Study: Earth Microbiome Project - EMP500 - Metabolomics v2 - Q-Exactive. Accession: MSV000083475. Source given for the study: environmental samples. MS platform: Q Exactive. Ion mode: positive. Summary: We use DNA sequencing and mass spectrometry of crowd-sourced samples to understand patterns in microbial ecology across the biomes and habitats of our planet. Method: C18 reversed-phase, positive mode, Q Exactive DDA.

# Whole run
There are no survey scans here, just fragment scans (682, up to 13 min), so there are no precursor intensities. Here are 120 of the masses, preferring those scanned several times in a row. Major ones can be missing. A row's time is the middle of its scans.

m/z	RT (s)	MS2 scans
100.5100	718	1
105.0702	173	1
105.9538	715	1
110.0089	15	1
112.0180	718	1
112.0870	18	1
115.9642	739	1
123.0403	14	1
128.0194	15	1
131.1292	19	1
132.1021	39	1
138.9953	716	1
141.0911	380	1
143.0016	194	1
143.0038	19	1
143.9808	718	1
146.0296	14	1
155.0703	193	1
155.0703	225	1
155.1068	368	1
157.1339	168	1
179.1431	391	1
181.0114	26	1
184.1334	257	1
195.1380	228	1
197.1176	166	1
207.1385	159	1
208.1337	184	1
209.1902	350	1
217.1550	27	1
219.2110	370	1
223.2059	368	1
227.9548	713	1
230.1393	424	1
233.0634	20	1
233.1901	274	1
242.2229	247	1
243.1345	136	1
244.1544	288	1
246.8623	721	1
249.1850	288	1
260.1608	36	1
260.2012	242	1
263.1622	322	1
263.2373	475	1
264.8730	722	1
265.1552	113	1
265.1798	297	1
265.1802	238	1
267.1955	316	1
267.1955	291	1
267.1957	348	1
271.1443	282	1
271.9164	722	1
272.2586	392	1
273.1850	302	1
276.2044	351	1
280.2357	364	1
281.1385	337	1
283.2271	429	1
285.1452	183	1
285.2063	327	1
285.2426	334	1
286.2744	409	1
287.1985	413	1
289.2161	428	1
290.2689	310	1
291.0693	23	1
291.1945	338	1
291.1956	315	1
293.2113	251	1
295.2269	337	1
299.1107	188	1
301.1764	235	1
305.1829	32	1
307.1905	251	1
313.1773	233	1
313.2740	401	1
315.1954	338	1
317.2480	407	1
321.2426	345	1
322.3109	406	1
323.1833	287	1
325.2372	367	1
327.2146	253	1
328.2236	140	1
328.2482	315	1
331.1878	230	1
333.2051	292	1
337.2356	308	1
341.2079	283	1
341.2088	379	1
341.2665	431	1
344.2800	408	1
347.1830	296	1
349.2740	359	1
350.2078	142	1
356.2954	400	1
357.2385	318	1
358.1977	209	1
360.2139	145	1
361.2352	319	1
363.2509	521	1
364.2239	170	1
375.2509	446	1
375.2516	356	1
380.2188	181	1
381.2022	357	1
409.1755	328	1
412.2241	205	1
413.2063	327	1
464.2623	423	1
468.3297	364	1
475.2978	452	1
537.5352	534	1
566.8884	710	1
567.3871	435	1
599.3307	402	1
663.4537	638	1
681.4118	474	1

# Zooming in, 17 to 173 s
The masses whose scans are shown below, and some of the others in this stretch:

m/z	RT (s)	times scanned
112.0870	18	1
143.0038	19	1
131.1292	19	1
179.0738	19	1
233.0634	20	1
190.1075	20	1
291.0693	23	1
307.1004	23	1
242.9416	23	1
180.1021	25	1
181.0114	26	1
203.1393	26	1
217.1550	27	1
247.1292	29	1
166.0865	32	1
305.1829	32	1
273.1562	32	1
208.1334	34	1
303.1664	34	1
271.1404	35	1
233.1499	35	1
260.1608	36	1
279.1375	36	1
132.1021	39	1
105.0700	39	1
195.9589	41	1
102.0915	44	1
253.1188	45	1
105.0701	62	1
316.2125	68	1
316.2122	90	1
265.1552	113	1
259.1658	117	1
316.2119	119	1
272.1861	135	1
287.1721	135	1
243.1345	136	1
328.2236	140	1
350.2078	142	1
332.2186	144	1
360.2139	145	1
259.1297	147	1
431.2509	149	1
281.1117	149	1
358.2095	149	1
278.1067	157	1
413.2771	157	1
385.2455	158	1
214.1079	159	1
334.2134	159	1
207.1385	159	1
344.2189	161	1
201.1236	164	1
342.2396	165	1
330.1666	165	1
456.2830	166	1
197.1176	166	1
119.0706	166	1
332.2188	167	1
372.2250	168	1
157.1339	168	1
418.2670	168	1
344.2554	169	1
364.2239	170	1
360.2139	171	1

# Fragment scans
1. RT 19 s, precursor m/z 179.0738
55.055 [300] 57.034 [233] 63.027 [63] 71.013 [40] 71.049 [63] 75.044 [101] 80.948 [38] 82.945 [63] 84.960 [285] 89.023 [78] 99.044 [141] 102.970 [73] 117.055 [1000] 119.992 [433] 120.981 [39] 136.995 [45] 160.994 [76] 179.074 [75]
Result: C7H15O3S+; most likely C7H15O3S as [M]+. No structure assigned. Confidence 0.94. Class: Fatty Acyls.
Chance of each structure for C7H15O3S [M]+:
0.26 (4-carboxy-3-hydroxybutyl)-dimethylsulfanium, C[S+](C)CCC(O)CC(=O)O
0.12 COC(=O)C(O)CC[S+](C)C (in silico)
0.08 4-dimethylsulfonio-2-methoxybutyrate, COC(CC[S+](C)C)C(=O)O
0.54 other

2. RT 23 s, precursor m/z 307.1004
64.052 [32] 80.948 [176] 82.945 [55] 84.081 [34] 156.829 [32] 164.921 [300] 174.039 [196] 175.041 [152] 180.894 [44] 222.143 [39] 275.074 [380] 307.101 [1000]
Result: Losses from the precursor: CH4O to 275.074. Fragments with one fitting formula: 84.081 C5H10N+.

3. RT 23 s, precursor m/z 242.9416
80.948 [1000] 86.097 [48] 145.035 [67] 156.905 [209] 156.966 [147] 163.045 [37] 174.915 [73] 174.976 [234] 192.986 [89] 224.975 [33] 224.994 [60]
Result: Likely inorganic or metal-containing ion. Confidence 0.65.

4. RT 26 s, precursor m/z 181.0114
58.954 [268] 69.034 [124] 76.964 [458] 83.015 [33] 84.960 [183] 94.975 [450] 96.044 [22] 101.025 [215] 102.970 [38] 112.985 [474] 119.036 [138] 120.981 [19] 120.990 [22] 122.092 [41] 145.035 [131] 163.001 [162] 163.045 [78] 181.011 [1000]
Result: Losses from the precursor: H2O to 163.001, HCl to 145.035. Fragments with one fitting formula: 69.034 C4H5O+.

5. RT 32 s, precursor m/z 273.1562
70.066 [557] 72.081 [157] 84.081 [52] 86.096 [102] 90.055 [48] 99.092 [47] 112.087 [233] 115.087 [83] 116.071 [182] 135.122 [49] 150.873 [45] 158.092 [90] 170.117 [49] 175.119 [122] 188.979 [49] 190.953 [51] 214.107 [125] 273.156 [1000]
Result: C11H21N4O4+; most likely C11H20N4O4 as [M+H]+. No structure assigned. Confidence 0.84. Class: Carboxylic acids and derivatives.

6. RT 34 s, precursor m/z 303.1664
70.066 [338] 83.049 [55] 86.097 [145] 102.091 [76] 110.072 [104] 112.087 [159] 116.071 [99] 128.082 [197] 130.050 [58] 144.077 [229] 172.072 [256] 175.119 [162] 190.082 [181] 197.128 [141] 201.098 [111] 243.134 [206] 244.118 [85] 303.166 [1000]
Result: C12H23N4O5+; most likely C12H22N4O5 as [M+H]+. No structure assigned. Confidence 0.95. Class: Carboxylic acids and derivatives.

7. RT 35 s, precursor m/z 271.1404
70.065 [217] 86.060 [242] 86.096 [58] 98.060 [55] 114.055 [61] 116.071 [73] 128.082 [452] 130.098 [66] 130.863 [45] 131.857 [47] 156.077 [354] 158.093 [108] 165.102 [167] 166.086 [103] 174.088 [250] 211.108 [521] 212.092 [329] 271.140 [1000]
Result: C11H19N4O4+; most likely C11H18N4O4 as [M+H]+. No structure assigned. Confidence 0.99. Class: Carboxylic acids and derivatives.
Chance of each structure for C11H18N4O4 [M+H]+:
0.19 N=C(N)NCCCC(=O)C(=O)N1CCCC1C(=O)O (in silico)
0.81 other

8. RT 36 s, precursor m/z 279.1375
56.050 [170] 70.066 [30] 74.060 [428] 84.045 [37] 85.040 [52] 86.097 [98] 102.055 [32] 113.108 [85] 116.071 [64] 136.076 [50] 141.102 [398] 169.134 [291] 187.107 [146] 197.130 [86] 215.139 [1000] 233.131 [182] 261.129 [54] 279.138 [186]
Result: C11H23N2O4S+; most likely C11H22N2O4S as [M+H]+. No structure assigned. Confidence 0.99. Class: Carboxylic acids and derivatives.
Chance of each structure for C11H22N2O4S [M+H]+:
0.09 CC(C)CC(NC(=O)C(N)CCS(C)=O)C(=O)O (in silico)
0.07 CCC(C)C(NC(=O)C(N)CCS(C)=O)C(=O)O (in silico)
0.84 other

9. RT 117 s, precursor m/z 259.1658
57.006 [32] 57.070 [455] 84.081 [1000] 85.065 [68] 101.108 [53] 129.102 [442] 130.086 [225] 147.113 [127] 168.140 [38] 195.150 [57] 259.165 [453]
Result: C12H23N2O4+; most likely C12H22N2O4 as [M+H]+. No structure assigned. Confidence 0.97. Class: Carboxylic acids and derivatives.

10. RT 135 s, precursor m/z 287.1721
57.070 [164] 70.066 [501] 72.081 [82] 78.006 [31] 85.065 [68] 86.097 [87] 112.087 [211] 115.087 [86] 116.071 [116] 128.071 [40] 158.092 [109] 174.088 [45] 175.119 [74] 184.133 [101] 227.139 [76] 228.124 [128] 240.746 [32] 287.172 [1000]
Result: Level 3: related to the [M+H]+ ion of Arg-C5:0, CCCCC(=O)NC(CCCNC(=N)N)C(=O)O, with +CO (+27.9949 Da). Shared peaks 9, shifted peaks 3. So [M+H]+ of C12H22N4O4. The formula is firmer than the structure.

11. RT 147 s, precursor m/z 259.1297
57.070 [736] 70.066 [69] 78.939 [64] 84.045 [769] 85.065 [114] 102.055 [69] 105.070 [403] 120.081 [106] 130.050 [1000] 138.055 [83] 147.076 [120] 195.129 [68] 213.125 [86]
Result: C11H19N2O5+; most likely C11H18N2O5 as [M+H]+. No structure assigned. Confidence 0.96. Class: Carboxylic acids and derivatives.
Chance of each structure for C11H18N2O5 [M+H]+:
0.10 CCC(C)C(=O)C(=O)NC(CCC(N)=O)C(=O)O (in silico)
0.90 other

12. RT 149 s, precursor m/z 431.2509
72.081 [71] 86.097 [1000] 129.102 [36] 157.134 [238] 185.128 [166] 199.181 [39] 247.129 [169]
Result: C19H35N4O7+; most likely C19H34N4O7 as [M+H]+. No structure assigned. Confidence 0.96. Class: Polypeptides.

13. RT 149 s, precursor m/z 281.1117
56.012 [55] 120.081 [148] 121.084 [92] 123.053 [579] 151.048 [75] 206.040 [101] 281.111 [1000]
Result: Elutes with scan 11, and together they fit one molecule, C11H18N2O5, as [M+H]+ there and [M+Na]+ here. The ion is then C11H18N2NaO5+.

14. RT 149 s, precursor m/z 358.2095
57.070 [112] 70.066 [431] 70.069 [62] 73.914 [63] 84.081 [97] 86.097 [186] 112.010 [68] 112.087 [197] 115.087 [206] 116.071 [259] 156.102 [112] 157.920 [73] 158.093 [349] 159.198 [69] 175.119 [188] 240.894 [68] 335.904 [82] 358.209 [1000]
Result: Fragments with one fitting formula: 158.093 C6H12N3O2+, 116.071 C5H10NO2+, 115.087 C5H11N2O+, 112.087 C5H10N3+, 70.066 C4H8N+. Candidate ion formulas, none certain: C15H28N5O5+ 0.08.

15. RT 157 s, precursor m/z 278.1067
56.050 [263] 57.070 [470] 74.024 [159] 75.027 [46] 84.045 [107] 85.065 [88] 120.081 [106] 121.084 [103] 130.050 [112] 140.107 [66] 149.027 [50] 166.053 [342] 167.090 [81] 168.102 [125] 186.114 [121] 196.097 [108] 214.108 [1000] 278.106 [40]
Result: Ion formula probably C11H20NO5S+. Confidence 0.51.

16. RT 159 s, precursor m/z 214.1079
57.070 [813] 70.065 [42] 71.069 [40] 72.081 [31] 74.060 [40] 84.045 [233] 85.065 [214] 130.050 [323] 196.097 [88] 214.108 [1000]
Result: Ion formula probably C10H16NO4+. Confidence 0.76. Class: Carboxylic acids and derivatives.

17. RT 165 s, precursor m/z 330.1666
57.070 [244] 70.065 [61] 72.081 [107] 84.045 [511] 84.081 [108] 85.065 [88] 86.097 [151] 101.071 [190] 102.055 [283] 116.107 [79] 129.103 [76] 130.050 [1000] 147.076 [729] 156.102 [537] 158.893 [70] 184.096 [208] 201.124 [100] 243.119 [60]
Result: Losses from the precursor: C5H7NO3 to 201.124. Ion formula probably C14H24N3O6+. Confidence 0.82. Class: Carboxylic acids and derivatives.

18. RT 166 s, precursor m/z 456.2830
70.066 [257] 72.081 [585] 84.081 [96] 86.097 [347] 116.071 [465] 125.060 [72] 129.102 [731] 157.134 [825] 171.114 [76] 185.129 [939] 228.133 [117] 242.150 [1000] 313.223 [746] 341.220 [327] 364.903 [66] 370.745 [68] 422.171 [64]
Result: C21H38N5O6+; most likely C21H37N5O6 as [M+H]+. No structure assigned. This scan alone may not settle the call. Confidence 0.75.

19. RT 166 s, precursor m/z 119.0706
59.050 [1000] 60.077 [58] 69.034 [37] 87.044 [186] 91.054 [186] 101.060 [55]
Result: C5H11O3+; most likely C5H10O3 as [M+H]+. No structure assigned. Confidence 0.99.
Chance of each structure for C5H10O3 [M+H]+:
0.19 COC(=O)CC(C)O
0.10 3-hydroxypentanoic acid, CCC(O)CC(=O)O
0.05 3-methoxybutanoic acid, COC(C)CC(=O)O
0.66 other

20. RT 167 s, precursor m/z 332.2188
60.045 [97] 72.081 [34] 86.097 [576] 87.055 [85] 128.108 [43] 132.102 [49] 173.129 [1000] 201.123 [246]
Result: C15H30N3O5+; most likely C15H29N3O5 as [M+H]+. No structure assigned. Confidence 0.99. Class: Carboxylic acids and derivatives.
Chance of each structure for C15H29N3O5 [M+H]+:
0.16 Ser-Ile-Ile, CCC(C)C(NC(=O)C(NC(=O)C(N)CO)C(C)CC)C(=O)O
0.10 Ser-Ile-Leu, CCC(C)C(NC(=O)C(N)CO)C(=O)NC(CC(C)C)C(=O)O
0.04 Ser-Leu-Leu, CC(C)CC(NC(=O)C(CC(C)C)NC(=O)C(N)CO)C(=O)O
0.04 Ser-Leu-Ile, CCC(C)C(NC(=O)C(CC(C)C)NC(=O)C(N)CO)C(=O)O
0.66 other

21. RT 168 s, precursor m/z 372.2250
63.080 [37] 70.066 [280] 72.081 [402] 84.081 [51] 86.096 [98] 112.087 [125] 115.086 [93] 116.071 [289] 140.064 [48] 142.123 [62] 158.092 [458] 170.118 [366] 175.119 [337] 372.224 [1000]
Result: C16H30N5O5+; most likely C16H29N5O5 as [M+H]+. No structure assigned. Confidence 0.76.

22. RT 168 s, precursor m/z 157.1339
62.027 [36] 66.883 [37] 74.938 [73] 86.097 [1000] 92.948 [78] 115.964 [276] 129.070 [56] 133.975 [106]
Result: Ion formula probably C8H17N2O+. Confidence 0.67.

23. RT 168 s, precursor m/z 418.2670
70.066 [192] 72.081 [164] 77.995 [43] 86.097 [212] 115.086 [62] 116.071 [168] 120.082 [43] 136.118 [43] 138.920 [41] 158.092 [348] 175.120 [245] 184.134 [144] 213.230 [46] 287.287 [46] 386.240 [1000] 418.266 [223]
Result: Losses from the precursor: CH4O to 386.240. Fragments with one fitting formula: 158.092 C6H12N3O2+, 116.071 C5H10NO2+, 86.097 C5H12N+, 72.081 C4H10N+, 70.066 C4H8N+. Candidate ion formulas, none certain: C18H36N5O6+ 0.18.

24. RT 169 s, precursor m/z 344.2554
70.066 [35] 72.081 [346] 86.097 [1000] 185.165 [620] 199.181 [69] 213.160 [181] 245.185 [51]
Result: [M+H]+ of C17H33N3O4; a weak lead is Val-Leu-Ile, CCC(C)C(NC(=O)C(CC(C)C)NC(=O)C(N)C(C)C)C(=O)O or something close to it. Confidence 0.51. Class: Polypeptides.

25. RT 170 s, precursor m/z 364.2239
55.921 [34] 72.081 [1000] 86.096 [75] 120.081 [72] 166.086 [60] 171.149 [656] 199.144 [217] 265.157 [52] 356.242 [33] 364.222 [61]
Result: [M+H]+ of C19H29N3O4; probably Val-Val-Phe, CC(C)C(N)C(=O)NC(C(=O)NC(Cc1ccccc1)C(=O)O)C(C)C or a near isomer. Confidence 0.76. Class: Polypeptides.

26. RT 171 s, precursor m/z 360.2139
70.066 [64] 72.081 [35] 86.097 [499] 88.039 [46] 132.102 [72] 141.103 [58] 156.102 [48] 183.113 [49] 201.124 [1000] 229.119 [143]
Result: C16H30N3O6+; most likely C16H29N3O6 as [M+H]+. No structure assigned. Confidence 0.99. Class: Polypeptides.
Chance of each structure for C16H29N3O6 [M+H]+:
0.11 Asp-Ile-Ile, CCC(C)C(NC(=O)C(NC(=O)C(N)CC(=O)O)C(C)CC)C(=O)O
0.08 Asp-Leu-Ile, CCC(C)C(NC(=O)C(CC(C)C)NC(=O)C(N)CC(=O)O)C(=O)O
0.07 Asp-Leu-Leu, CC(C)CC(NC(=O)C(CC(C)C)NC(=O)C(N)CC(=O)O)C(=O)O
0.07 Asp-Ile-Leu, CCC(C)C(NC(=O)C(N)CC(=O)O)C(=O)NC(CC(C)C)C(=O)O
0.67 other

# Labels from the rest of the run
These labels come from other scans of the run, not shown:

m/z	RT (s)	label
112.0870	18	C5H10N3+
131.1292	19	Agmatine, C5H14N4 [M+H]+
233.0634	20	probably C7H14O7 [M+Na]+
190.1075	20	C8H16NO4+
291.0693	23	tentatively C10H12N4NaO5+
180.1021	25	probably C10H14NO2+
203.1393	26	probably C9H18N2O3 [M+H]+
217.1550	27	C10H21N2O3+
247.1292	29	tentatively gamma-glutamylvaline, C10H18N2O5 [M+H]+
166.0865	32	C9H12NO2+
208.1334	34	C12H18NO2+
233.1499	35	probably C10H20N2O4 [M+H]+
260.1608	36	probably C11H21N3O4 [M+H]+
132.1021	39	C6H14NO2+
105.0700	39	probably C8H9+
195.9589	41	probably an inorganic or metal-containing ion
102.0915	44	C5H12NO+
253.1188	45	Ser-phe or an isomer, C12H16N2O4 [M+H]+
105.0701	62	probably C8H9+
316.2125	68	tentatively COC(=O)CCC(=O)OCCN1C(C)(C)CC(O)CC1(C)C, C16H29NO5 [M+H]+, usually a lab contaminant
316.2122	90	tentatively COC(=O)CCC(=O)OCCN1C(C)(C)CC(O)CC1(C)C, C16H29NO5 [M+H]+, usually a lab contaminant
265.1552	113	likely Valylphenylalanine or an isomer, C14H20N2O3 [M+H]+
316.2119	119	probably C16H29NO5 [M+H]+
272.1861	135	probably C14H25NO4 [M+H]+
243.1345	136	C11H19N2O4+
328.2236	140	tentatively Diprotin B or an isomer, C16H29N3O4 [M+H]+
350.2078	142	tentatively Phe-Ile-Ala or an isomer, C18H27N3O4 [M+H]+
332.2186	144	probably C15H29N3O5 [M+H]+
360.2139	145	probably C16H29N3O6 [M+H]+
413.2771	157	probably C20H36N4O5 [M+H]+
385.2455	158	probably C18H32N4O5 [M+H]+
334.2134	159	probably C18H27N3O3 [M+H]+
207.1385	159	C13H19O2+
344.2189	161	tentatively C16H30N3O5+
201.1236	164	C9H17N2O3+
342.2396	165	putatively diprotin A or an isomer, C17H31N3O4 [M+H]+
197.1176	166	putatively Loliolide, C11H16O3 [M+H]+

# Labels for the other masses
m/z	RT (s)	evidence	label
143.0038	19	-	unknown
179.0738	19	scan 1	probably C7H15O3S [M]+
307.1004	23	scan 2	unknown
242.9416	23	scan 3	probably an inorganic or metal-containing ion
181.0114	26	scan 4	unknown
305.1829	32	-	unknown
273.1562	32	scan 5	probably C11H20N4O4 [M+H]+
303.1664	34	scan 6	probably C12H22N4O5 [M+H]+
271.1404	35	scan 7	probably C11H18N4O4 [M+H]+
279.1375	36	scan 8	probably C11H22N2O4S [M+H]+
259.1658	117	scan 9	probably C12H22N2O4 [M+H]+
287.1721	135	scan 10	probably C12H22N4O4 [M+H]+
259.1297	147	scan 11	probably C11H18N2O5 [M+H]+
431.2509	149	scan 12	probably C19H34N4O7 [M+H]+
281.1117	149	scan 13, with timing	probably [M+Na]+ of the molecule that gives 259.1297 (C11H18N2O5)
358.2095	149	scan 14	unknown
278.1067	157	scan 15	tentatively C11H20NO5S+
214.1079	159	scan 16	tentatively C10H16NO4+
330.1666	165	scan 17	tentatively C14H24N3O6+
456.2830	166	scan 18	probably C21H37N5O6 [M+H]+
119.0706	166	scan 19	probably C5H10O3 [M+H]+
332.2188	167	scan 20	probably C15H29N3O5 [M+H]+
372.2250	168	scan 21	probably C16H29N5O5 [M+H]+
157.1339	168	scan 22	tentatively C8H17N2O+
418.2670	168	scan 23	unknown
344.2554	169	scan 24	tentatively Val-Leu-Ile or an isomer, C17H33N3O4 [M+H]+
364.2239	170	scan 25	likely Val-Val-Phe or an isomer, C19H29N3O4 [M+H]+
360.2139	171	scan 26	probably C16H29N3O6 [M+H]+

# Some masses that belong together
- At 147 s, 2 masses probably come from one molecule, C11H18N2O5: 259.1297 [M+H]+ and 281.1117 [M+Na]+.